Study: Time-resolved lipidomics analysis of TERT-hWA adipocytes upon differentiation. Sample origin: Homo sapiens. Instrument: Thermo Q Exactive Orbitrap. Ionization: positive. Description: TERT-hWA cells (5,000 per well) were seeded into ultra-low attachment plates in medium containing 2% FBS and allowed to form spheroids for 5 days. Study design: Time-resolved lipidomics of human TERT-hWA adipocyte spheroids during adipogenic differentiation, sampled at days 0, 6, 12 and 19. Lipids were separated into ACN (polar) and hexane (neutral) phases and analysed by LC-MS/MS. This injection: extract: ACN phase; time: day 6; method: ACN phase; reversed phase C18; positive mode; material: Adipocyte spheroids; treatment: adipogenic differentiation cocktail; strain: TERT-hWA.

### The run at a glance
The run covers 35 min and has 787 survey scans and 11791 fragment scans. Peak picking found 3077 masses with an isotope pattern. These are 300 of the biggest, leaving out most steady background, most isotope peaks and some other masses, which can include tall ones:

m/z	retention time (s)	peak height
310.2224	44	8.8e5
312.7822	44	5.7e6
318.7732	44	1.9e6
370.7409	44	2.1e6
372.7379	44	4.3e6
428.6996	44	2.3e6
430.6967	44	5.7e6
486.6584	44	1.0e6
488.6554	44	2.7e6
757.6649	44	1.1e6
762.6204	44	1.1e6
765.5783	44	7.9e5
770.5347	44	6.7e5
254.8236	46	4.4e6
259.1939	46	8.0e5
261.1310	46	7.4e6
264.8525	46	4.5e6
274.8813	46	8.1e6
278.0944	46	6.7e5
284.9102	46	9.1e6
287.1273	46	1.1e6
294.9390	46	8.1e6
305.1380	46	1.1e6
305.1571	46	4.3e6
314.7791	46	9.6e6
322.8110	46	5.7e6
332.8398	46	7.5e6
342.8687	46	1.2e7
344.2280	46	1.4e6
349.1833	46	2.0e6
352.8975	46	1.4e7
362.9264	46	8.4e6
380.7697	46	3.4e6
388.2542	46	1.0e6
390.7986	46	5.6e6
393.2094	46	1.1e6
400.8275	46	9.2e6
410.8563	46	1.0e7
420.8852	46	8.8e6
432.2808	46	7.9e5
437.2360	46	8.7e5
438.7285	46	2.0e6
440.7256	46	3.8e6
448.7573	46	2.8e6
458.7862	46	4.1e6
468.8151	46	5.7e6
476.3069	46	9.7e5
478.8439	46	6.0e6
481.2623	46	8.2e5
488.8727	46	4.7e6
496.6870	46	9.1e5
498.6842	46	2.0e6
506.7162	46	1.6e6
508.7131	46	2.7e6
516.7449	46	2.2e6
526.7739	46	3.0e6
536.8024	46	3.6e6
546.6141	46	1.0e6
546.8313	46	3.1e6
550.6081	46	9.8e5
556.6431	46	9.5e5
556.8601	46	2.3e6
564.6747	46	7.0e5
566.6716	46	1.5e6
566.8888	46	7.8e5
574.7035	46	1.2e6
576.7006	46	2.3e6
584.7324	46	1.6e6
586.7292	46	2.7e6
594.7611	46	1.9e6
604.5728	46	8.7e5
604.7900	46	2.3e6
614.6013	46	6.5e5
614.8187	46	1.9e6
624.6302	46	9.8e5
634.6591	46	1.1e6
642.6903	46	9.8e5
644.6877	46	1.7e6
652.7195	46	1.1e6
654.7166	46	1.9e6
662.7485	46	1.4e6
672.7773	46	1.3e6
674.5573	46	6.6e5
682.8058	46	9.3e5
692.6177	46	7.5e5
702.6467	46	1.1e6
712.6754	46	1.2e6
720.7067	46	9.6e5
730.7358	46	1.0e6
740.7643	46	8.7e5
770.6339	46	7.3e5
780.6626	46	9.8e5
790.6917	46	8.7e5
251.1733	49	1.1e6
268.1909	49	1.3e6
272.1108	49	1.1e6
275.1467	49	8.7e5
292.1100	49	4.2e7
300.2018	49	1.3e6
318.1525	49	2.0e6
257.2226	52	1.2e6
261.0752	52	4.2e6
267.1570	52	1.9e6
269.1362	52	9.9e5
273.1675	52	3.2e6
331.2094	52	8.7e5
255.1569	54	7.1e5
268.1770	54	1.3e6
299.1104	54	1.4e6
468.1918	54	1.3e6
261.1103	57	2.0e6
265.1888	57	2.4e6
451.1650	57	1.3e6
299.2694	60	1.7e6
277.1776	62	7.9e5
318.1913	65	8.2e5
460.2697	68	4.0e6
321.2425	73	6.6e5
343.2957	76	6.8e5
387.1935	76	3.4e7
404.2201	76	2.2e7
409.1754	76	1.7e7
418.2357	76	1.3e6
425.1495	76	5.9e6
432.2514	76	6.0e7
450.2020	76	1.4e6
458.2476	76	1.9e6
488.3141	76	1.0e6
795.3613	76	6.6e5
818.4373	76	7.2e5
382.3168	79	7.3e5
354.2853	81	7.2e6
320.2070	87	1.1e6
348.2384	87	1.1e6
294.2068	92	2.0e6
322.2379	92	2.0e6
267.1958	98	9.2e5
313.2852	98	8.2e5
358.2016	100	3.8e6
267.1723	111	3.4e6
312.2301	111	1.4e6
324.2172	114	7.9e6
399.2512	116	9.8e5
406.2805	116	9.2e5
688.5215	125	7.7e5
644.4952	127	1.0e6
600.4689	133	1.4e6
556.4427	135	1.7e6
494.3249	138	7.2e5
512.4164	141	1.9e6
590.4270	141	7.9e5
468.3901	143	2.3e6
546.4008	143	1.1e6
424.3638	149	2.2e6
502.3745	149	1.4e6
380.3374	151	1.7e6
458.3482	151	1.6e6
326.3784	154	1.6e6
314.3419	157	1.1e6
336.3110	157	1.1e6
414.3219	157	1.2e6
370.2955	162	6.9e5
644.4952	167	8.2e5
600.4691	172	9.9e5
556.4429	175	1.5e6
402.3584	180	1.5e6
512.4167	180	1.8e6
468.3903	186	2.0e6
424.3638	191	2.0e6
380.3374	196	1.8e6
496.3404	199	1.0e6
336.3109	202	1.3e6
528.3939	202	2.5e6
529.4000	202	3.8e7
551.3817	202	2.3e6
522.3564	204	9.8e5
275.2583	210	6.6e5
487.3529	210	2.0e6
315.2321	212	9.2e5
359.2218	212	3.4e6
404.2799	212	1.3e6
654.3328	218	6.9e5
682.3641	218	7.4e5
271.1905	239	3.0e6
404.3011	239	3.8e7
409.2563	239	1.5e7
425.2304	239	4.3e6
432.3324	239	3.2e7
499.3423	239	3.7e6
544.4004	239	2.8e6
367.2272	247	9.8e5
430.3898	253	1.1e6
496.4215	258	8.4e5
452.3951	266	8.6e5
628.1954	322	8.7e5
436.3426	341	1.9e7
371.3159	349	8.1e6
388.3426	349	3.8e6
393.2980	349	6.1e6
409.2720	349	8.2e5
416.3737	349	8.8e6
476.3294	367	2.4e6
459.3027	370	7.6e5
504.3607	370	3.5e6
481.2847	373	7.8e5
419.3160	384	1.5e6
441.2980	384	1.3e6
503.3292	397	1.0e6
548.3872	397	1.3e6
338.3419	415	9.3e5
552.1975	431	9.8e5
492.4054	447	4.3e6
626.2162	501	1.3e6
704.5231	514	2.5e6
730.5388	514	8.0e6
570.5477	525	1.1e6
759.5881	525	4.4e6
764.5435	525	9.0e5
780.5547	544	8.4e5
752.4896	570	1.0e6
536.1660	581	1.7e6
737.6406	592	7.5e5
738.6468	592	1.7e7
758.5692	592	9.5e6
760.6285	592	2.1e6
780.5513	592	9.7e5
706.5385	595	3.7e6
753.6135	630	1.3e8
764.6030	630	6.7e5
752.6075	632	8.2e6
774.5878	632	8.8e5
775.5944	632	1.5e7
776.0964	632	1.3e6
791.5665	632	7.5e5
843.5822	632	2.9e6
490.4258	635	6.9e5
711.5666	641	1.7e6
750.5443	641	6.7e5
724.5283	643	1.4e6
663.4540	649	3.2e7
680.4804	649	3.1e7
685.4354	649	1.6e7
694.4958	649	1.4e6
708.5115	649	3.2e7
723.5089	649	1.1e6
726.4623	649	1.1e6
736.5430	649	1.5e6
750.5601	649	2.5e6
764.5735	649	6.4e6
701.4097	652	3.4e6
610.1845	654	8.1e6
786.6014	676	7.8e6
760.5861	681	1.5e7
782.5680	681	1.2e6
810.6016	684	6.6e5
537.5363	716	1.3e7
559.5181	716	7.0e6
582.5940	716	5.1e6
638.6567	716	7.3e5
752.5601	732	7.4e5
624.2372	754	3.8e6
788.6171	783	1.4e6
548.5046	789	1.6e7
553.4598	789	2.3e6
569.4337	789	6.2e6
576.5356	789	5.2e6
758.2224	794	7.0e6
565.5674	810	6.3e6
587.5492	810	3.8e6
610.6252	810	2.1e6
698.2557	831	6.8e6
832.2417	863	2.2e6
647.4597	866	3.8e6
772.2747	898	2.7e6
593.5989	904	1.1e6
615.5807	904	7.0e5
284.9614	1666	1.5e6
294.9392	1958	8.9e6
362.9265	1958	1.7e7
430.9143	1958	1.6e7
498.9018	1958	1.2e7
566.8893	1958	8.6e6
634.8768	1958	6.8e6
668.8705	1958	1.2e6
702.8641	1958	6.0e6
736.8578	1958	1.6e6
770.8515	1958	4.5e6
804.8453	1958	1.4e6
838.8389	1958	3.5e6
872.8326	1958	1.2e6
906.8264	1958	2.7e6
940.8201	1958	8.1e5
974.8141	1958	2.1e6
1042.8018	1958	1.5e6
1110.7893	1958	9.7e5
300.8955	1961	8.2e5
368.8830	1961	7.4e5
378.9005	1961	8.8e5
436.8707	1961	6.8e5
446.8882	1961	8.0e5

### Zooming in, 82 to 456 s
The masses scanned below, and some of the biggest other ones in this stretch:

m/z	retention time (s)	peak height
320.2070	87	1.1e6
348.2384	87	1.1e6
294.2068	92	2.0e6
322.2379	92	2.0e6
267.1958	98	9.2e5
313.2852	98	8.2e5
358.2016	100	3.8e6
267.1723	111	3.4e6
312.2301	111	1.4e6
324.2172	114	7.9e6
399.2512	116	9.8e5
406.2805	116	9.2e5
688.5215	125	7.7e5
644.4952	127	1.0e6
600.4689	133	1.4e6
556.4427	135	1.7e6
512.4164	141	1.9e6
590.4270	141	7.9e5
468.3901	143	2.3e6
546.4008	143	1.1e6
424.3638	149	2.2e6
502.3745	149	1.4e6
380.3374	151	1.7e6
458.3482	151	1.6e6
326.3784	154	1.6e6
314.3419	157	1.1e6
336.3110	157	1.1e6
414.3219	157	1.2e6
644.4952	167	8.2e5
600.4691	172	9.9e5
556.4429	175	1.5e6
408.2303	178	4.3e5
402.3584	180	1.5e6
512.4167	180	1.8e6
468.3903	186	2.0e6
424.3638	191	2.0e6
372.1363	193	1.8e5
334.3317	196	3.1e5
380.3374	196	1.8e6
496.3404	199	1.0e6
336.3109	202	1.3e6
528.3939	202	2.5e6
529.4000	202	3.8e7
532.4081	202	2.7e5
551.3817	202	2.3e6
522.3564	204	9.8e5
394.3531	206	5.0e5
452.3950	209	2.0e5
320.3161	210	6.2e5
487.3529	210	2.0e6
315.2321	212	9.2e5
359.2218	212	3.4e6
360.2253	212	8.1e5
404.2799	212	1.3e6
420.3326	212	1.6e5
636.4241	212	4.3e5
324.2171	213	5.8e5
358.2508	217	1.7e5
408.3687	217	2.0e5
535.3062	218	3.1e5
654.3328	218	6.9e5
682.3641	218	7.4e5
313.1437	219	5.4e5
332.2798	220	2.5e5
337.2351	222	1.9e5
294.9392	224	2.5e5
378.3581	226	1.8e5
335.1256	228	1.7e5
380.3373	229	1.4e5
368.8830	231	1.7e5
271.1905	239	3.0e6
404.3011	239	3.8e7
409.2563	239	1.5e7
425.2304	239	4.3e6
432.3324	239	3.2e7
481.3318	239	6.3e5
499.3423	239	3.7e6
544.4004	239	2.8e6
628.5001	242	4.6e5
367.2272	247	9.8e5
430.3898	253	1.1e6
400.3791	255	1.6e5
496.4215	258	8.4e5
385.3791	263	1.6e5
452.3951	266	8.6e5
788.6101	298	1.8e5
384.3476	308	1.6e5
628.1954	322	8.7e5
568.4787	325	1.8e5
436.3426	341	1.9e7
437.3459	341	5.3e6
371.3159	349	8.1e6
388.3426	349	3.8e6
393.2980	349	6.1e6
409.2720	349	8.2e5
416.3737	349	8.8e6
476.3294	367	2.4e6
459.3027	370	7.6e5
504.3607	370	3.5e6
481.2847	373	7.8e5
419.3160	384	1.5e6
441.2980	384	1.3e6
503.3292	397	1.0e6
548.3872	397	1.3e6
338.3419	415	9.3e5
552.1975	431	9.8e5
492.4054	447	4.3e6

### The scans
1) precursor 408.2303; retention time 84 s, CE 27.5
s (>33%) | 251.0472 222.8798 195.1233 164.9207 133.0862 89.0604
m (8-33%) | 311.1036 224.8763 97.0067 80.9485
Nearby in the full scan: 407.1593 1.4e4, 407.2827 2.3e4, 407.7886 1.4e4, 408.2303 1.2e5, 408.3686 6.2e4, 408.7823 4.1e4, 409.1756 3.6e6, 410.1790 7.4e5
Small ions: 133.0862 C6H13O3+, 89.0604 C4H9O2+. No formula scored well. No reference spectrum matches.

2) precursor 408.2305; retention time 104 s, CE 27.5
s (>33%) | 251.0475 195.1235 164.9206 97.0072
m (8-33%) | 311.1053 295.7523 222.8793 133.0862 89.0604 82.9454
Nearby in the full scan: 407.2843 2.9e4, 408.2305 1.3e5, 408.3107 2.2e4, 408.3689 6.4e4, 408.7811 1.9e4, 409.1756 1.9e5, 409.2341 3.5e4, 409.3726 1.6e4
Small ions: 133.0862 C6H13O3+, 89.0604 C4H9O2+. No formula scored well. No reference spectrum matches.

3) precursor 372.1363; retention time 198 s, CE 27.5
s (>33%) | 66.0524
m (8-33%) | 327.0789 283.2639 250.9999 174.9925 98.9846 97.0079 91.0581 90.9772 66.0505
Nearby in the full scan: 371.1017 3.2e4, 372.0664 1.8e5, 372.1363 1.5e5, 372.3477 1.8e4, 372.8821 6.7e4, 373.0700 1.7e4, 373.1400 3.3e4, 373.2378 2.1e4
No formula scored well. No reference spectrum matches. The spectrum may be mixed.

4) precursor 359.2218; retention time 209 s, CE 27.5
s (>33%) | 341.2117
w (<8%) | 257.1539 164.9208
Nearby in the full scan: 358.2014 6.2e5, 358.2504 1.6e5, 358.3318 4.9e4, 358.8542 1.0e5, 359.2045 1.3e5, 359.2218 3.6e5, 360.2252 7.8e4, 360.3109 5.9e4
Likely formula C22H30O4 ([M+H]+, ion C22H31O4+). Confidence 1.00. Likely class: Benzopyrans.
Peak formulas, by exact mass:
341.2117 C22H29O3+
Candidates for C22H30O4 [M+H]+, with the chance of each:
0.44 delta(9)-Tetrahydrocannabinolic acid, CCCCCc1cc2c(c(O)c1C(=O)O)C1C=C(C)CCC1C(C)(C)O2
0.12 CCCCCc1cc2c(c(O)c1C(=O)O)C1C3C(CCC3(C)O2)C1(C)C
0.08 CCCCCc1cc2c3c(c1C(=O)O)OC1(C)CCC(C3C1)C(C)(C)O2
0.06 Thca-b, CCCCCc1cc(O)c2c(c1C(=O)O)OC(C)(C)C1CCC(C)=CC21
0.06 CCCCc1cc2c(c(O)c1C(=O)O)C1(C)C=C(C)CCC1C(C)(C)O2
0.24 none of these

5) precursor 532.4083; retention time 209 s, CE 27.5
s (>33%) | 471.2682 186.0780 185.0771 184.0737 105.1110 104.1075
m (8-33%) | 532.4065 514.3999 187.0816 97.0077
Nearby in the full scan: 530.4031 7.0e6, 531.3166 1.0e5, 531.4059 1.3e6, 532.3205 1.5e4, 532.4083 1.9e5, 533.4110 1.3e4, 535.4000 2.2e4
Small ions: 104.1075 C5H14NO+. No formula scored well. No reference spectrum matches.

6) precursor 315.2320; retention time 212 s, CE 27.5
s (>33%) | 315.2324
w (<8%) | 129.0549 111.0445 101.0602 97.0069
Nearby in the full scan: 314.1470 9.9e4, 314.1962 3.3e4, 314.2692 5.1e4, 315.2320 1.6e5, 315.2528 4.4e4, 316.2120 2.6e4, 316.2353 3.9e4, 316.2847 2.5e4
Composition C21H31O2+; not identified further. This scan alone may not settle the call.

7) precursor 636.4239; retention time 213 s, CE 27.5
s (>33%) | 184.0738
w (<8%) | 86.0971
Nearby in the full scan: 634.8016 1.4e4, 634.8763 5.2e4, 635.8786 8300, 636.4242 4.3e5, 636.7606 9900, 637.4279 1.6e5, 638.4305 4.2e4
Likely formula C32H62NO9P ([M+H]+, ion C32H63NO9P+). Confidence 0.85.
Peak formulas, by exact mass:
184.0738 C5H15NO4P+

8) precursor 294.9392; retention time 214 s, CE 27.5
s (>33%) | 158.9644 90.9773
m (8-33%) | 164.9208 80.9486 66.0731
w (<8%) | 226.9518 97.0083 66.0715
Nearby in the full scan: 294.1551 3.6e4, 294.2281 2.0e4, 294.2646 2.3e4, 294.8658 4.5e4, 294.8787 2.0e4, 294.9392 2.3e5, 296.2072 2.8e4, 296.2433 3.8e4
Reads as salt cluster ion. Confidence 0.80.

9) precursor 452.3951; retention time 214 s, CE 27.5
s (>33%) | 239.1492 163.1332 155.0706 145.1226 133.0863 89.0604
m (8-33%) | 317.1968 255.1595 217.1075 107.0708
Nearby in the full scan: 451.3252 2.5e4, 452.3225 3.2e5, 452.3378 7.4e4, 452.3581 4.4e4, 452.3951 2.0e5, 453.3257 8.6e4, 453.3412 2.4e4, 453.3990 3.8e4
Likely formula C24H50O6 ([M+NH4]+, ion C24H54NO6+). Confidence 0.78. The spectrum may be mixed.
Peak formulas, by exact mass:
107.0708 C4H11O3+
145.1226 C8H17O2+
155.0706 C8H11O3+
163.1332 C8H19O3+
239.1492 C10H23O6+
Candidates for C24H50O6 [M+NH4]+, with the chance of each:
0.19 CCCCCCCCCCCCCCOCCOCCOCCOCCOCCO
0.09 CCCCCCCCCCOCCOCCOCCOCCOCCOCCCC
0.72 none of these

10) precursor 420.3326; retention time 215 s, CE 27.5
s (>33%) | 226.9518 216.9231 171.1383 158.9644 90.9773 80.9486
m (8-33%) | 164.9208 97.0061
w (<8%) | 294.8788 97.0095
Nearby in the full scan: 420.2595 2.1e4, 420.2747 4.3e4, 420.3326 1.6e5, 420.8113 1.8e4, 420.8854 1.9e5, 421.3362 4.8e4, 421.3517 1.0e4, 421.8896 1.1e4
Best ion formula, uncertain: C22H46NO6+. Some main peaks are unassigned, so the spectrum may be mixed.

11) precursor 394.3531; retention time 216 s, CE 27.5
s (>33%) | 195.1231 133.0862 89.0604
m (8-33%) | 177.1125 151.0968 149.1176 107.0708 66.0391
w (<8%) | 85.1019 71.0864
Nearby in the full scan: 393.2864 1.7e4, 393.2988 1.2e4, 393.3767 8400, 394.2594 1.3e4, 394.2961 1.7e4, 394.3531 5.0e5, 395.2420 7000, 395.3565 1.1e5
Likely formula C21H44O5 ([M+NH4]+, ion C21H48NO5+). Confidence 0.88.
Peak formulas, by exact mass:
71.0864 C5H11+
85.1019 C6H13+
107.0708 C4H11O3+
149.1176 C7H17O3+
151.0968 C6H15O4+
195.1231 C8H19O5+
Candidates for C21H44O5 [M+NH4]+, with the chance of each:
0.23 2-[2-[2-(2-tridecoxyethoxy)ethoxy]ethoxy]ethanol, CCCCCCCCCCCCCOCCOCCOCCOCCO
0.04 CCCCCCCCCCCC(C)OCCOCCOCCOCCO (in silico)
0.73 none of these

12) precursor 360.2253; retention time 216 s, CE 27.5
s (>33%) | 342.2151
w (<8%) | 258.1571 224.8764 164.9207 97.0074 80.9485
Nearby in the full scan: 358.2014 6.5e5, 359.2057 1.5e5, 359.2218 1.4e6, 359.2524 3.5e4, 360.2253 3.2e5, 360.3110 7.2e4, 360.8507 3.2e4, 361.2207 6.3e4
Composition C22H31O4+; not identified further. What was isolated is the M+1 isotope of that ion.

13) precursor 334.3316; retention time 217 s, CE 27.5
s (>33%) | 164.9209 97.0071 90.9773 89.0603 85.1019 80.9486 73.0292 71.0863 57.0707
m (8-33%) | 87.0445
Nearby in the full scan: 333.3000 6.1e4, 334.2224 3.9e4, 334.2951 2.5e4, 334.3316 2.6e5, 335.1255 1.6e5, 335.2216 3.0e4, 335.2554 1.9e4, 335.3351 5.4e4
Best ion formula, uncertain: C19H44NO3+.

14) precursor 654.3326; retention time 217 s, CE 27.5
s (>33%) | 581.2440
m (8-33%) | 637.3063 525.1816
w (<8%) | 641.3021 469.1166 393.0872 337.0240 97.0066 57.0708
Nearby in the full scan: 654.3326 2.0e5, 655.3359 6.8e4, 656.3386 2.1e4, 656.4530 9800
Best ion formula, uncertain: C33H54NO8P2+. Confidence 0.58.
Peak formulas, by exact mass:
393.0872 C15H23O8P2+
525.1816 C25H35O8P2+
581.2440 C29H43O8P2+
637.3063 C33H51O8P2+
Candidates for C33H50O8P2 [M+NH4]+, with the chance of each:
0.33 CC(C)(C)c1ccc(OP2(=O)OCC3(CO2)COP(=O)(Oc2ccc(C(C)(C)C)cc2C(C)(C)C)OC3)c(C(C)(C)C)c1
0.67 none of these

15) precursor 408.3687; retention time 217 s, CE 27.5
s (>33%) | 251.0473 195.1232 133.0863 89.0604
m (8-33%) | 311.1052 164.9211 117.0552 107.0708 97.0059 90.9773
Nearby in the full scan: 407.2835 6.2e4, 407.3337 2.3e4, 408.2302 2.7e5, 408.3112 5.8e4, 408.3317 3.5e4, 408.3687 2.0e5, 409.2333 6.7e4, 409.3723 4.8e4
Best ion formula, uncertain: C22H50NO5+. Confidence 0.64. The spectrum may be mixed.
Peak formulas, by exact mass:
107.0708 C4H11O3+
117.0552 C5H9O3+
195.1232 C8H19O5+
Candidates for C22H46O5 [M+NH4]+, with the chance of each:
0.39 2-[2-[2-(2-tetradecoxyethoxy)ethoxy]ethoxy]ethanol, CCCCCCCCCCCCCCOCCOCCOCCOCCO
0.03 CCCCCCCCCCCCC(C)OCCOCCOCCOCCO (in silico)
0.58 none of these

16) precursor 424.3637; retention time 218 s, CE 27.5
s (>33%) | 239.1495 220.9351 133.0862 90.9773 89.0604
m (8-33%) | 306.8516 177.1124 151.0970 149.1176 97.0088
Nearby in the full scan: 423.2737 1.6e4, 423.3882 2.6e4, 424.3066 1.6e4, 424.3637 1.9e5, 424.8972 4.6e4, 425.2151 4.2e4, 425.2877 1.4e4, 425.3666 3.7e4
Tentatively Laureth-5, CCCCCCCCCCCCOCCOCCOCCOCCOCCO or a related isomer (C22H46O6, [M+NH4]+). Confidence 0.59.
Peak formulas, by exact mass:
149.1176 C7H17O3+
151.0970 C6H15O4+
239.1495 C10H23O6+

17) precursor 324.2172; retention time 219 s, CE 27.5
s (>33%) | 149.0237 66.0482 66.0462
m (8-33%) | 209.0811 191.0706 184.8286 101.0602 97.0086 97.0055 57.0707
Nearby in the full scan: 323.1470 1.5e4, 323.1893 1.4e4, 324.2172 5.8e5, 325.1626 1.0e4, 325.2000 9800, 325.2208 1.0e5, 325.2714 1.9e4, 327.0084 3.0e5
Composition C18H30NO4+; not identified further. This scan alone may not settle the call. Confidence 0.94.
Peak formulas, by exact mass:
57.0707 C4H9+
101.0602 C5H9O2+
149.0237 C8H5O3+
209.0811 C11H13O4+
Candidates for C18H26O4 [M+NH4]+, with the chance of each:
0.13 2-O-heptyl 1-O-propyl benzene-1,2-dicarboxylate, CCCCCCCOC(=O)c1ccccc1C(=O)OCCC
0.05 CCCOC(=O)c1ccccc1C(=O)OC(C(C)C)C(C)C
0.04 4-O-heptyl 1-O-propyl benzene-1,4-dicarboxylate, CCCCCCCOC(=O)c1ccc(C(=O)OCCC)cc1
0.78 none of these

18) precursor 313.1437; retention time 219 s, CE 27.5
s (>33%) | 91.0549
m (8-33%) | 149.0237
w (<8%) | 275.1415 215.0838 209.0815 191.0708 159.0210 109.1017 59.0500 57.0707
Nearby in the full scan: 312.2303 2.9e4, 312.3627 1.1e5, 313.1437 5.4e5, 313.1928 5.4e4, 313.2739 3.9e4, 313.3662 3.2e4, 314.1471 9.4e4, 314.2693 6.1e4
[M+H]+ of C19H20O4; probably Benzyl butyl phthalate, CCCCOC(=O)c1ccccc1C(=O)OCc1ccccc1 or a near isomer. Confidence 0.83.
Peak formulas, by exact mass:
91.0549 C7H7+
149.0237 C8H5O3+
209.0815 C11H13O4+

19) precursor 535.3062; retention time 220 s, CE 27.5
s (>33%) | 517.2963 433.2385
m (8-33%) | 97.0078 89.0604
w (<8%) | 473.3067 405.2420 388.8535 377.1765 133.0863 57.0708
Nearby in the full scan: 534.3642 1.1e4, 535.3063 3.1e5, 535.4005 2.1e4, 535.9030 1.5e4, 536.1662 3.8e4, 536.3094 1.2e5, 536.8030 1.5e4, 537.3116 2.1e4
Losses from the precursor: H2O to 517.2963. Ranked ion formulas (unconfirmed): C33H43O6+ 0.92. Under C33H43O6+: assigned product ions: 517.2963 C33H41O5+, 473.3067 C32H41O3+, 433.2385 C28H33O4+, 377.1765 C24H25O4+, 57.0708 C4H9+. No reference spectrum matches.

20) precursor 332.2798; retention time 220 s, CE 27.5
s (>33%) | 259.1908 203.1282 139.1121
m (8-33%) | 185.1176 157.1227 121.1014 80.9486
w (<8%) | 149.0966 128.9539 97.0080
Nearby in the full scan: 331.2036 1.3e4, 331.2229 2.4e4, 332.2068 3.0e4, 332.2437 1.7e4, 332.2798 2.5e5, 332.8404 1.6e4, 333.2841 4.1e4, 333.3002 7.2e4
[M+NH4]+ of C18H34O4; best candidate, uncertain: Dibutyl sebacate, CCCCOC(=O)CCCCCCCCC(=O)OCCCC. Confidence 0.62.
Peak formulas, by exact mass:
121.1014 C9H13+
139.1121 C9H15O+
149.0966 C10H13O+
157.1227 C9H17O2+
203.1282 C10H19O4+
259.1908 C14H27O4+
Candidates for C18H34O4 [M+NH4]+, with the chance of each:
0.62 Dibutyl sebacate, CCCCOC(=O)CCCCCCCCC(=O)OCCCC
0.04 10-octoxy-10-oxodecanoic acid, CCCCCCCCOC(=O)CCCCCCCCC(=O)O
0.04 1-O-butyl 10-O-(2-methylpropyl) decanedioate, CCCCOC(=O)CCCCCCCCC(=O)OCC(C)C
0.03 bis(2-methylpropyl) decanedioate, CC(C)COC(=O)CCCCCCCCC(=O)OCC(C)C
0.03 ditert-butyl decanedioate, CC(C)(C)OC(=O)CCCCCCCCC(=O)OC(C)(C)C
0.24 none of these

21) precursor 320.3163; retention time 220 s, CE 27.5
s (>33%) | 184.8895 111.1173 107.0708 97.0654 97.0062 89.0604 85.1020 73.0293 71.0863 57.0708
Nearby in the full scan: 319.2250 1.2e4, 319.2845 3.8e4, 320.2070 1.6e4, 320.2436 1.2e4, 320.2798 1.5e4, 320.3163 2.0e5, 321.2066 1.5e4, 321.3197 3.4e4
Tentatively 2-(2-tetradecoxyethoxy)ethanol, CCCCCCCCCCCCCCOCCOCCO or a related isomer (C18H38O3, [M+NH4]+). Confidence 0.52.
Peak formulas, by exact mass:
57.0708 C4H9+
71.0863 C5H11+
73.0293 C3H5O2+
85.1020 C6H13+
97.0654 C6H9O+
107.0708 C4H11O3+
111.1173 C8H15+

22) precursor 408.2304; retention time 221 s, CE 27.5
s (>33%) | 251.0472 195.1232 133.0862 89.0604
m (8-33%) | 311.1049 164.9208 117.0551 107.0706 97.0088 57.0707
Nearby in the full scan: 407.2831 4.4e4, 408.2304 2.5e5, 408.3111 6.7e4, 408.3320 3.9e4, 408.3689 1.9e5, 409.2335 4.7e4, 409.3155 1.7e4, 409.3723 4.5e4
Small ions: 133.0862 C6H13O3+, 117.0551 C5H9O3+, 107.0706 C4H11O3+, 89.0604 C4H9O2+. No formula scored well. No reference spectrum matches. The spectrum may be mixed.

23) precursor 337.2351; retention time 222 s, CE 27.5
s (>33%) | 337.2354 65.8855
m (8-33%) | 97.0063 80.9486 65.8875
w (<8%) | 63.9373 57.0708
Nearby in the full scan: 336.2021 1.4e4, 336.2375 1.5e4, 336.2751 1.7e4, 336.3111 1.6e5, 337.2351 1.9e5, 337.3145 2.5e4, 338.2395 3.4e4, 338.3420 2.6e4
Composition C18H34NaO4+; not identified further. Another ion of the same compound would help confirm this.

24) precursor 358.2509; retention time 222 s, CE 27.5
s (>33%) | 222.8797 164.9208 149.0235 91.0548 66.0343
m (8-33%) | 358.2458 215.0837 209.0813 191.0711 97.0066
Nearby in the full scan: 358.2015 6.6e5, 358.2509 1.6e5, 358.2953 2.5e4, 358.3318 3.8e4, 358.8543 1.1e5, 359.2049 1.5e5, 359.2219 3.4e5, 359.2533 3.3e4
Small ions: 91.0548 C7H7+, 66.0343 C4H4N+. No formula scored well. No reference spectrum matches. The spectrum may be mixed.

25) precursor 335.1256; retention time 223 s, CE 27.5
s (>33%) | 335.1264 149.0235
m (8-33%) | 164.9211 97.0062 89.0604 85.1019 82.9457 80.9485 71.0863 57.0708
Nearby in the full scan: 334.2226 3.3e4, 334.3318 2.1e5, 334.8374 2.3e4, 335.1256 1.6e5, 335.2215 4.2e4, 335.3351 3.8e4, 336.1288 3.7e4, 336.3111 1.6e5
[M+Na]+ of C19H20O4; probably Benzyl butyl phthalate, CCCCOC(=O)c1ccccc1C(=O)OCc1ccccc1 or a near isomer. Another ion of the same compound would help confirm this. Confidence 0.77. The spectrum may be mixed.
Peak formulas, by exact mass:
57.0708 C4H9+
71.0863 C5H11+
85.1019 C6H13+
149.0235 C8H5O3+
335.1264 C19H20NaO4+ precursor

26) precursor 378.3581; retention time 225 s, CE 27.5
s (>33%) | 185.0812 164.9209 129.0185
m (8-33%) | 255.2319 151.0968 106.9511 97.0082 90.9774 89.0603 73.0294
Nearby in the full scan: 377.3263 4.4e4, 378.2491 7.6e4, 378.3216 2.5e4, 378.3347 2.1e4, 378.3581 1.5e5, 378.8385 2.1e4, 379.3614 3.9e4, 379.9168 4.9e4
Best ion formula, uncertain: C21H48NO4+. The spectrum may be mixed.

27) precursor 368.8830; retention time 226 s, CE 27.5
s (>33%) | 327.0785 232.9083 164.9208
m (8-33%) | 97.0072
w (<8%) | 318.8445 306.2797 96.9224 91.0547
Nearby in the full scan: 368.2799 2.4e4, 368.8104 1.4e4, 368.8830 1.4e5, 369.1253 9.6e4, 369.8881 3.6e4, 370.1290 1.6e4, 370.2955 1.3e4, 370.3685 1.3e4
Reads as inorganic or metal-containing ion. Confidence 0.80. The spectrum may be mixed.

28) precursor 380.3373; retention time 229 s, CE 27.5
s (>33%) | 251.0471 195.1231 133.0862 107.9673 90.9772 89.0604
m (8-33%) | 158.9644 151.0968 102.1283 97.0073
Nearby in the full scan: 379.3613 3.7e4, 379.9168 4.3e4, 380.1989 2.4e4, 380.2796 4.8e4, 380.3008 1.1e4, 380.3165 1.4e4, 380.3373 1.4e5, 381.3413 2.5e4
Composition C20H46NO5+; not identified further. Confidence 0.96.
Peak formulas, by exact mass:
151.0968 C6H15O4+
195.1231 C8H19O5+

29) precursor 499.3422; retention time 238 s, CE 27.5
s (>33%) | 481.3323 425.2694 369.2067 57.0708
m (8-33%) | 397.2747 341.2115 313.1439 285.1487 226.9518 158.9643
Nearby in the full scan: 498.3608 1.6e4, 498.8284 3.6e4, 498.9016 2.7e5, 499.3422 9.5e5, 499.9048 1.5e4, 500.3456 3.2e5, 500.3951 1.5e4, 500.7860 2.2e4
Likely formula C31H46O5 ([M+H]+, ion C31H47O5+). Confidence 0.92.
Peak formulas, by exact mass:
57.0708 C4H9+
285.1487 C18H21O3+
313.1439 C19H21O4+
341.2115 C22H29O3+
369.2067 C23H29O4+
397.2747 C26H37O3+
425.2694 C27H37O4+
481.3323 C31H45O4+

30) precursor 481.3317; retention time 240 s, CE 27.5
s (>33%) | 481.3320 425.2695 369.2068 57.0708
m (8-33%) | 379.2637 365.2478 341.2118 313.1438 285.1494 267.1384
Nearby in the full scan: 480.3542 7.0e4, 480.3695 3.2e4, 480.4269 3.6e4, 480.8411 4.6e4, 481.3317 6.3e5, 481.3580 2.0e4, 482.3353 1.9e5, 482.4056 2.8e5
Appears at about the same time as scan 29, and together they fit one molecule, C31H46O5, as [M+H]+ there and [M+H-H2O]+ here. The ion is then C31H45O4+.
Peak formulas, by exact mass:
57.0708 C4H9+
267.1384 C18H19O2+
285.1494 C18H21O3+
313.1438 C19H21O4+
341.2118 C22H29O3+
365.2478 C25H33O2+
369.2068 C23H29O4+
379.2637 C26H35O2+
425.2695 C27H37O4+
481.3320 C31H45O4+ precursor

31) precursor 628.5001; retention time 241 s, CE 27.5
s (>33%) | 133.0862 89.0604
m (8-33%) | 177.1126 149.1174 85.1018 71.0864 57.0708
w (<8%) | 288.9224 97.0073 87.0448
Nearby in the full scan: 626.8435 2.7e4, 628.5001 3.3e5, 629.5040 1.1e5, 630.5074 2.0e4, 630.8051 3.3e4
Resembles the [M+NH4]+ spectrum of Polidocanol (CCCCCCCCCCCCOCCOCCOCCOCCOCCOCCOCCOCCOCCO, m/z 600.4681); the precursor differs by +C2H4. Ion C32H70NO10+, neutral C32H66O10. Suggests C2H4 more (chain two carbons longer, or two methyls). The scaffold is a hypothesis.
Peak formulas, by exact mass:
57.0708 C4H9+
71.0864 C5H11+
85.1018 C6H13+
87.0448 C4H7O2+
89.0604 C4H9O2+
133.0862 C6H13O3+
177.1126 C8H17O4+

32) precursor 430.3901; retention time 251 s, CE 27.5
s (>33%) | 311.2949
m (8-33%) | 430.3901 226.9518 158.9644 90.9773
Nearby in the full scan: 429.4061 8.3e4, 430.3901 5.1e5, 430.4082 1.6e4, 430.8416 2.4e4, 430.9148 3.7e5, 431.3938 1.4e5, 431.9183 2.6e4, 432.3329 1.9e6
Ranked ion formulas (unconfirmed): C25H52NO4+ 0.57. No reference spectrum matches.

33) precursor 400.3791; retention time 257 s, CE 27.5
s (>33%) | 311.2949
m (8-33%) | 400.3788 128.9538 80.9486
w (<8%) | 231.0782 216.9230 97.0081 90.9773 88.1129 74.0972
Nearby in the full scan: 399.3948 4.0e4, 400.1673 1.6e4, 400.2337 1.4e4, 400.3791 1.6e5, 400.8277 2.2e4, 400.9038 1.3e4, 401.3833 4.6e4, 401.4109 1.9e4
Composition C24H50NO3+; not identified further. Confidence 0.99.
Peak formulas, by exact mass:
311.2949 C20H39O2+
400.3788 C24H50NO3+ precursor
Candidates for C24H50NO3 [M]+, with the chance of each:
0.43 2-hydroxyethyl-dimethyl-(2-octadecanoyloxyethyl)azanium, CCCCCCCCCCCCCCCCCC(=O)OCC[N+](C)(C)CCO
0.57 none of these

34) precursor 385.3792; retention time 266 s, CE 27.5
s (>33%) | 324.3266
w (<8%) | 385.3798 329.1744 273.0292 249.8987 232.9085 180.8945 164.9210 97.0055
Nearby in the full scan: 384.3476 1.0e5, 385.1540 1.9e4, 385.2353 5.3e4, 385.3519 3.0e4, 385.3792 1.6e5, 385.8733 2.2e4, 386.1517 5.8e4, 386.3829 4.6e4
Likely formula C23H48N2O2 ([M+H]+, ion C23H49N2O2+). Confidence 0.73.
Peak formulas, by exact mass:
324.3266 C21H42NO+
385.3798 C23H49N2O2+ precursor
Candidates for C23H48N2O2 [M+H]+, with the chance of each:
0.41 N,N-dimethyl-3-(octadecanoylamino)propan-1-amine oxide, CCCCCCCCCCCCCCCCCC(=O)NCCC[N+](C)(C)[O-]
0.59 none of these

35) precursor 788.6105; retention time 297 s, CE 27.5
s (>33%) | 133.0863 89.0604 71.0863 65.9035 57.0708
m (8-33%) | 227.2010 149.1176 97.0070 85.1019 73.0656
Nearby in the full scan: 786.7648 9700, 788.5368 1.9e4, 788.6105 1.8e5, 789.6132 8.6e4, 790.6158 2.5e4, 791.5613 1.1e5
Tentatively CCCCCCCCCCCCCCCCOCCOCCOCCOCCOCCOCCOCCOCCOCCOCCOCCOCCO or a related isomer (C40H82O13, [M+NH4]+). Confidence 0.52.
Peak formulas, by exact mass:
57.0708 C4H9+
71.0863 C5H11+
73.0656 C4H9O+
85.1019 C6H13+
89.0604 C4H9O2+
133.0863 C6H13O3+
149.1176 C7H17O3+
227.2010 C14H27O2+

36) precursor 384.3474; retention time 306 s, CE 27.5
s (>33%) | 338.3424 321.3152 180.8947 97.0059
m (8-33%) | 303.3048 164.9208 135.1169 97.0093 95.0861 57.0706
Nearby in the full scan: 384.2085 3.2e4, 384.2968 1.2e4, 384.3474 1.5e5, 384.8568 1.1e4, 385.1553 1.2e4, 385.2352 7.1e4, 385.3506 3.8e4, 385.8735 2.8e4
Composition C23H46NO3+; not identified further. Confidence 0.96.
Peak formulas, by exact mass:
57.0706 C4H9+
95.0861 C7H11+
135.1169 C10H15+
303.3048 C22H39+
321.3152 C22H41O+
338.3424 C22H44NO+

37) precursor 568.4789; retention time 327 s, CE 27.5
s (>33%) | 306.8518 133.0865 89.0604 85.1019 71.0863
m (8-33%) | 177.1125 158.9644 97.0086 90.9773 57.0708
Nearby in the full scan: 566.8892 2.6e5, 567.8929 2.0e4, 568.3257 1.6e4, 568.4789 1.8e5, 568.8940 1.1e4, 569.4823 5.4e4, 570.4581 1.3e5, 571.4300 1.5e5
Likely formula C30H62O8 ([M+NH4]+, ion C30H66NO8+). Confidence 0.97. Likely class: Organooxygen compounds.
Peak formulas, by exact mass:
57.0708 C4H9+
71.0863 C5H11+
85.1019 C6H13+
Candidates for C30H62O8 [M+NH4]+, with the chance of each:
0.51 CCCCCCCCCCCCCCCCOCCOCCOCCOCCOCCOCCOCCO
0.49 none of these

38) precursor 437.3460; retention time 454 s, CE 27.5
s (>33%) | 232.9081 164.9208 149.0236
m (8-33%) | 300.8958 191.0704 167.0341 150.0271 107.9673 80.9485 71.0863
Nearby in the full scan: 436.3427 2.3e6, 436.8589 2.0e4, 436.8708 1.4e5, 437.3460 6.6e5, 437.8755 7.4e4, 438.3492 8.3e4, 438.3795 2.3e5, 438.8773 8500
Composition C26H46NO4+; not identified further. What was isolated is the M+1 isotope of that ion.

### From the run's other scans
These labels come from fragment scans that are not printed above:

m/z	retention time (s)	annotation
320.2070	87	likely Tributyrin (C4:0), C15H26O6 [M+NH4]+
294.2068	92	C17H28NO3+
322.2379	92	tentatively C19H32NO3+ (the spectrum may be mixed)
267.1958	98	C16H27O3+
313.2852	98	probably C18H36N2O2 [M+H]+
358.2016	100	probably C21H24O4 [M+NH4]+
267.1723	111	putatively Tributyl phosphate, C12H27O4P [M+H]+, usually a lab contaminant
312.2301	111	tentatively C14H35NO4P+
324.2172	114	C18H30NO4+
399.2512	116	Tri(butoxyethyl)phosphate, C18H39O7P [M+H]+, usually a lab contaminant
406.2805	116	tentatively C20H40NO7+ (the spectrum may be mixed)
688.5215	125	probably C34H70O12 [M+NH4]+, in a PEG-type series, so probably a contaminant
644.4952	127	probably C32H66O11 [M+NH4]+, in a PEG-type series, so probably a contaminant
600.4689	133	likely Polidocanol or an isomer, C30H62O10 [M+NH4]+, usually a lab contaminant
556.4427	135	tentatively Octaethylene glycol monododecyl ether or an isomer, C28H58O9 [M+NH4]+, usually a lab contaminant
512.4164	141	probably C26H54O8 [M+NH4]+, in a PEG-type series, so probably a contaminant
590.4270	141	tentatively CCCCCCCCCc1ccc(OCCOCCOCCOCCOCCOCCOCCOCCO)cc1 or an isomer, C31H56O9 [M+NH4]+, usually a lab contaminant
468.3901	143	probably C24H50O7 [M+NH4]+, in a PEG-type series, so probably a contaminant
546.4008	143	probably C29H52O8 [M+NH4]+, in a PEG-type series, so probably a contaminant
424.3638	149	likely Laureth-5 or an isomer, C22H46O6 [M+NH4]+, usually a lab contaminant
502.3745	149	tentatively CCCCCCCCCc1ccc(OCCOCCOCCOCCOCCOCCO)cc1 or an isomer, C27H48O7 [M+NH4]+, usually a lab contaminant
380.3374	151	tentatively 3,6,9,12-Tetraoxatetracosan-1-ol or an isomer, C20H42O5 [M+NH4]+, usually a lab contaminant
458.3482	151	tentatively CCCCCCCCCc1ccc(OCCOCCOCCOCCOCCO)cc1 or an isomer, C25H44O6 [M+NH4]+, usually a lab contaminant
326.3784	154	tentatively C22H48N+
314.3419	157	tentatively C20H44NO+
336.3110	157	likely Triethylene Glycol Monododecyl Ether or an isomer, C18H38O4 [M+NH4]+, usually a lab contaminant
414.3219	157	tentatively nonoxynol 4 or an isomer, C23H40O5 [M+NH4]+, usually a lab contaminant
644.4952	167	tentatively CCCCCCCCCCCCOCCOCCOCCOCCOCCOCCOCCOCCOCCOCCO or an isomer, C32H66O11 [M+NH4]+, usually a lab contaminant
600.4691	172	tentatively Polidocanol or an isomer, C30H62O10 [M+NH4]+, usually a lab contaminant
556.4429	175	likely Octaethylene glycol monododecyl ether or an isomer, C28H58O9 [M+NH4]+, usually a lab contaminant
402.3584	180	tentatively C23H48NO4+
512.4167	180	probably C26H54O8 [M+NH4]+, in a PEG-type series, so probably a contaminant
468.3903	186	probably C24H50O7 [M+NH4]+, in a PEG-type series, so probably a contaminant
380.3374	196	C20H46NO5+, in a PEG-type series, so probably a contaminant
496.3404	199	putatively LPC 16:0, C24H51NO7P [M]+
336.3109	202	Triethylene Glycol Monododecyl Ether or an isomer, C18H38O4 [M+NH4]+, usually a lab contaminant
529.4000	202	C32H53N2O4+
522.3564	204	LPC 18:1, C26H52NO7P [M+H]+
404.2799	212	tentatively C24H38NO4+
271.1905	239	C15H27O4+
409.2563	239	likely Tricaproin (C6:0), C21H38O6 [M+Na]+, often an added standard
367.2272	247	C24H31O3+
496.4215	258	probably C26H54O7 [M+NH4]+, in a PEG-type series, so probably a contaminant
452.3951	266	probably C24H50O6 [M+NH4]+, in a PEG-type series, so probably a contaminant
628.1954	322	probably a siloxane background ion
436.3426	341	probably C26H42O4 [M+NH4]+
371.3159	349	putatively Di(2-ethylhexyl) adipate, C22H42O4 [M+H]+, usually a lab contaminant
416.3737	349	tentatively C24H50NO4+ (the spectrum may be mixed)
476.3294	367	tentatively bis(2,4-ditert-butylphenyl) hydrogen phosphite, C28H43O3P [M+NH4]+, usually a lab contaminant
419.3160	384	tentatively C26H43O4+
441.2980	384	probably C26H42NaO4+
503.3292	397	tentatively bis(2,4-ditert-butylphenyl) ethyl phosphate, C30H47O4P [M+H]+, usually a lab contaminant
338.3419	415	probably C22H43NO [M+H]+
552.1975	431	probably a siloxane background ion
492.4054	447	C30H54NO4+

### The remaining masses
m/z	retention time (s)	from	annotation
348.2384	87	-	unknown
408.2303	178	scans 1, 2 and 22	unknown
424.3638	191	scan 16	tentatively Laureth-5 or an isomer, C22H46O6 [M+NH4]+, usually a lab contaminant
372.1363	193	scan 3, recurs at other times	unknown (perhaps background, or a peak's tail)
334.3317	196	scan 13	tentatively C19H44NO3+
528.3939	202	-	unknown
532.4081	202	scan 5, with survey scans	probably an isotope peak of 529.4000
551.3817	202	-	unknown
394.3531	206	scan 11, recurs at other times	probably C21H44O5 [M+NH4]+ (perhaps background, or a peak's tail)
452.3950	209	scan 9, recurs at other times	probably C24H50O6 [M+NH4]+ (the spectrum may be mixed) (perhaps background, or a peak's tail)
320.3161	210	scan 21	tentatively 2-(2-tetradecoxyethoxy)ethanol or an isomer, C18H38O3 [M+NH4]+, usually a lab contaminant
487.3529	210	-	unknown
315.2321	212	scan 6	probably C21H31O2+
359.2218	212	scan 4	probably C22H30O4 [M+H]+
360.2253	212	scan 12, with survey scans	probably an isotope peak of 359.2218
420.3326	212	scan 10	tentatively C22H46NO6+ (the spectrum may be mixed)
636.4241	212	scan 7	probably C32H62NO9P [M+H]+
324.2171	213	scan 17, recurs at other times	probably C18H30NO4+ (perhaps background, or a peak's tail)
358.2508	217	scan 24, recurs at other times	unknown (perhaps background, or a peak's tail)
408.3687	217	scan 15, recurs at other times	tentatively C22H50NO5+ (the spectrum may be mixed) (perhaps background, or a peak's tail)
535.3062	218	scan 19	unknown
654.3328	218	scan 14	tentatively C33H54NO8P2+
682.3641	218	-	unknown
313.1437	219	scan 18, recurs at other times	likely Benzyl butyl phthalate or an isomer, C19H20O4 [M+H]+, usually a lab contaminant (perhaps background, or a peak's tail)
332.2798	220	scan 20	tentatively Dibutyl sebacate, C18H34O4 [M+NH4]+, usually a lab contaminant
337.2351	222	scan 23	probably C18H34NaO4+
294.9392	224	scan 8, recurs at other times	probably a salt cluster ion (perhaps background, or a peak's tail)
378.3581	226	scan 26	tentatively C21H48NO4+ (the spectrum may be mixed)
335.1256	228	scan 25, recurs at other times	likely Benzyl butyl phthalate or an isomer, C19H20O4 [M+Na]+ (the spectrum may be mixed), usually a lab contaminant (perhaps background, or a peak's tail)
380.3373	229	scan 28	C20H46NO5+
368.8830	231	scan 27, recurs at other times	probably an inorganic or metal-containing ion (perhaps background, or a peak's tail)
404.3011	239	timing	probably [M+NH4]+ of the molecule that gives 409.2563 (likely Tricaproin (C6:0)), often an added standard
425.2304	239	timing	probably [M+K]+ of the molecule that gives 409.2563 (likely Tricaproin (C6:0)), often an added standard
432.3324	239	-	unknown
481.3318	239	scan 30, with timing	probably [M+H-H2O]+ of the molecule that gives 499.3423 (C31H46O5)
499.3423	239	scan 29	probably C31H46O5 [M+H]+
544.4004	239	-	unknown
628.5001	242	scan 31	probably C32H66O10 [M+NH4]+, in a PEG-type series, so probably a contaminant
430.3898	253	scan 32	unknown
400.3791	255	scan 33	C24H50NO3+
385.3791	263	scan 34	probably C23H48N2O2 [M+H]+
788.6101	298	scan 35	tentatively CCCCCCCCCCCCCCCCOCCOCCOCCOCCOCCOCCOCCOCCOCCOCCOCCOCCO or an isomer, C40H82O13 [M+NH4]+, usually a lab contaminant
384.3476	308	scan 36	C23H46NO3+
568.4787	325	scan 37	probably C30H62O8 [M+NH4]+, in a PEG-type series, so probably a contaminant
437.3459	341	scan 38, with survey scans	probably an isotope peak of 436.3426
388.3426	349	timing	probably [M+NH4]+ of the molecule that gives 371.3159 (putatively Di(2-ethylhexyl) adipate), usually a lab contaminant
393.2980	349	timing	probably [M+Na]+ of the molecule that gives 371.3159 (putatively Di(2-ethylhexyl) adipate), usually a lab contaminant
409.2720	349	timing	probably [M+K]+ of the molecule that gives 371.3159 (putatively Di(2-ethylhexyl) adipate), usually a lab contaminant
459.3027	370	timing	probably [M+H]+ of the molecule that gives 476.3294 (C28H43O3P), usually a lab contaminant
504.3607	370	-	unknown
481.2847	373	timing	probably [M+Na]+ of the molecule that gives 476.3294 (C28H43O3P), usually a lab contaminant
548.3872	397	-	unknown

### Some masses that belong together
- At 239 s, 3 masses probably come from one molecule, likely Tricaproin (C6:0) (C21H38O6), often an added standard: 409.2563 [M+Na]+, 404.3011 [M+NH4]+ and 425.2304 [M+K]+.
- At 239 s, 2 masses probably come from one molecule, C31H46O5: 499.3423 [M+H]+ and 481.3318 [M+H-H2O]+.
- At 349 s, 4 masses probably come from one molecule, putatively Di(2-ethylhexyl) adipate (C22H42O4), usually a lab contaminant: 371.3159 [M+H]+, 393.2980 [M+Na]+, 388.3426 [M+NH4]+ and 409.2720 [M+K]+.
- At 367 s, 3 masses probably come from one molecule, tentatively bis(2,4-ditert-butylphenyl) hydrogen phosphite (C28H43O3P), usually a lab contaminant: 476.3294 [M+NH4]+, 459.3027 [M+H]+ and 481.2847 [M+Na]+.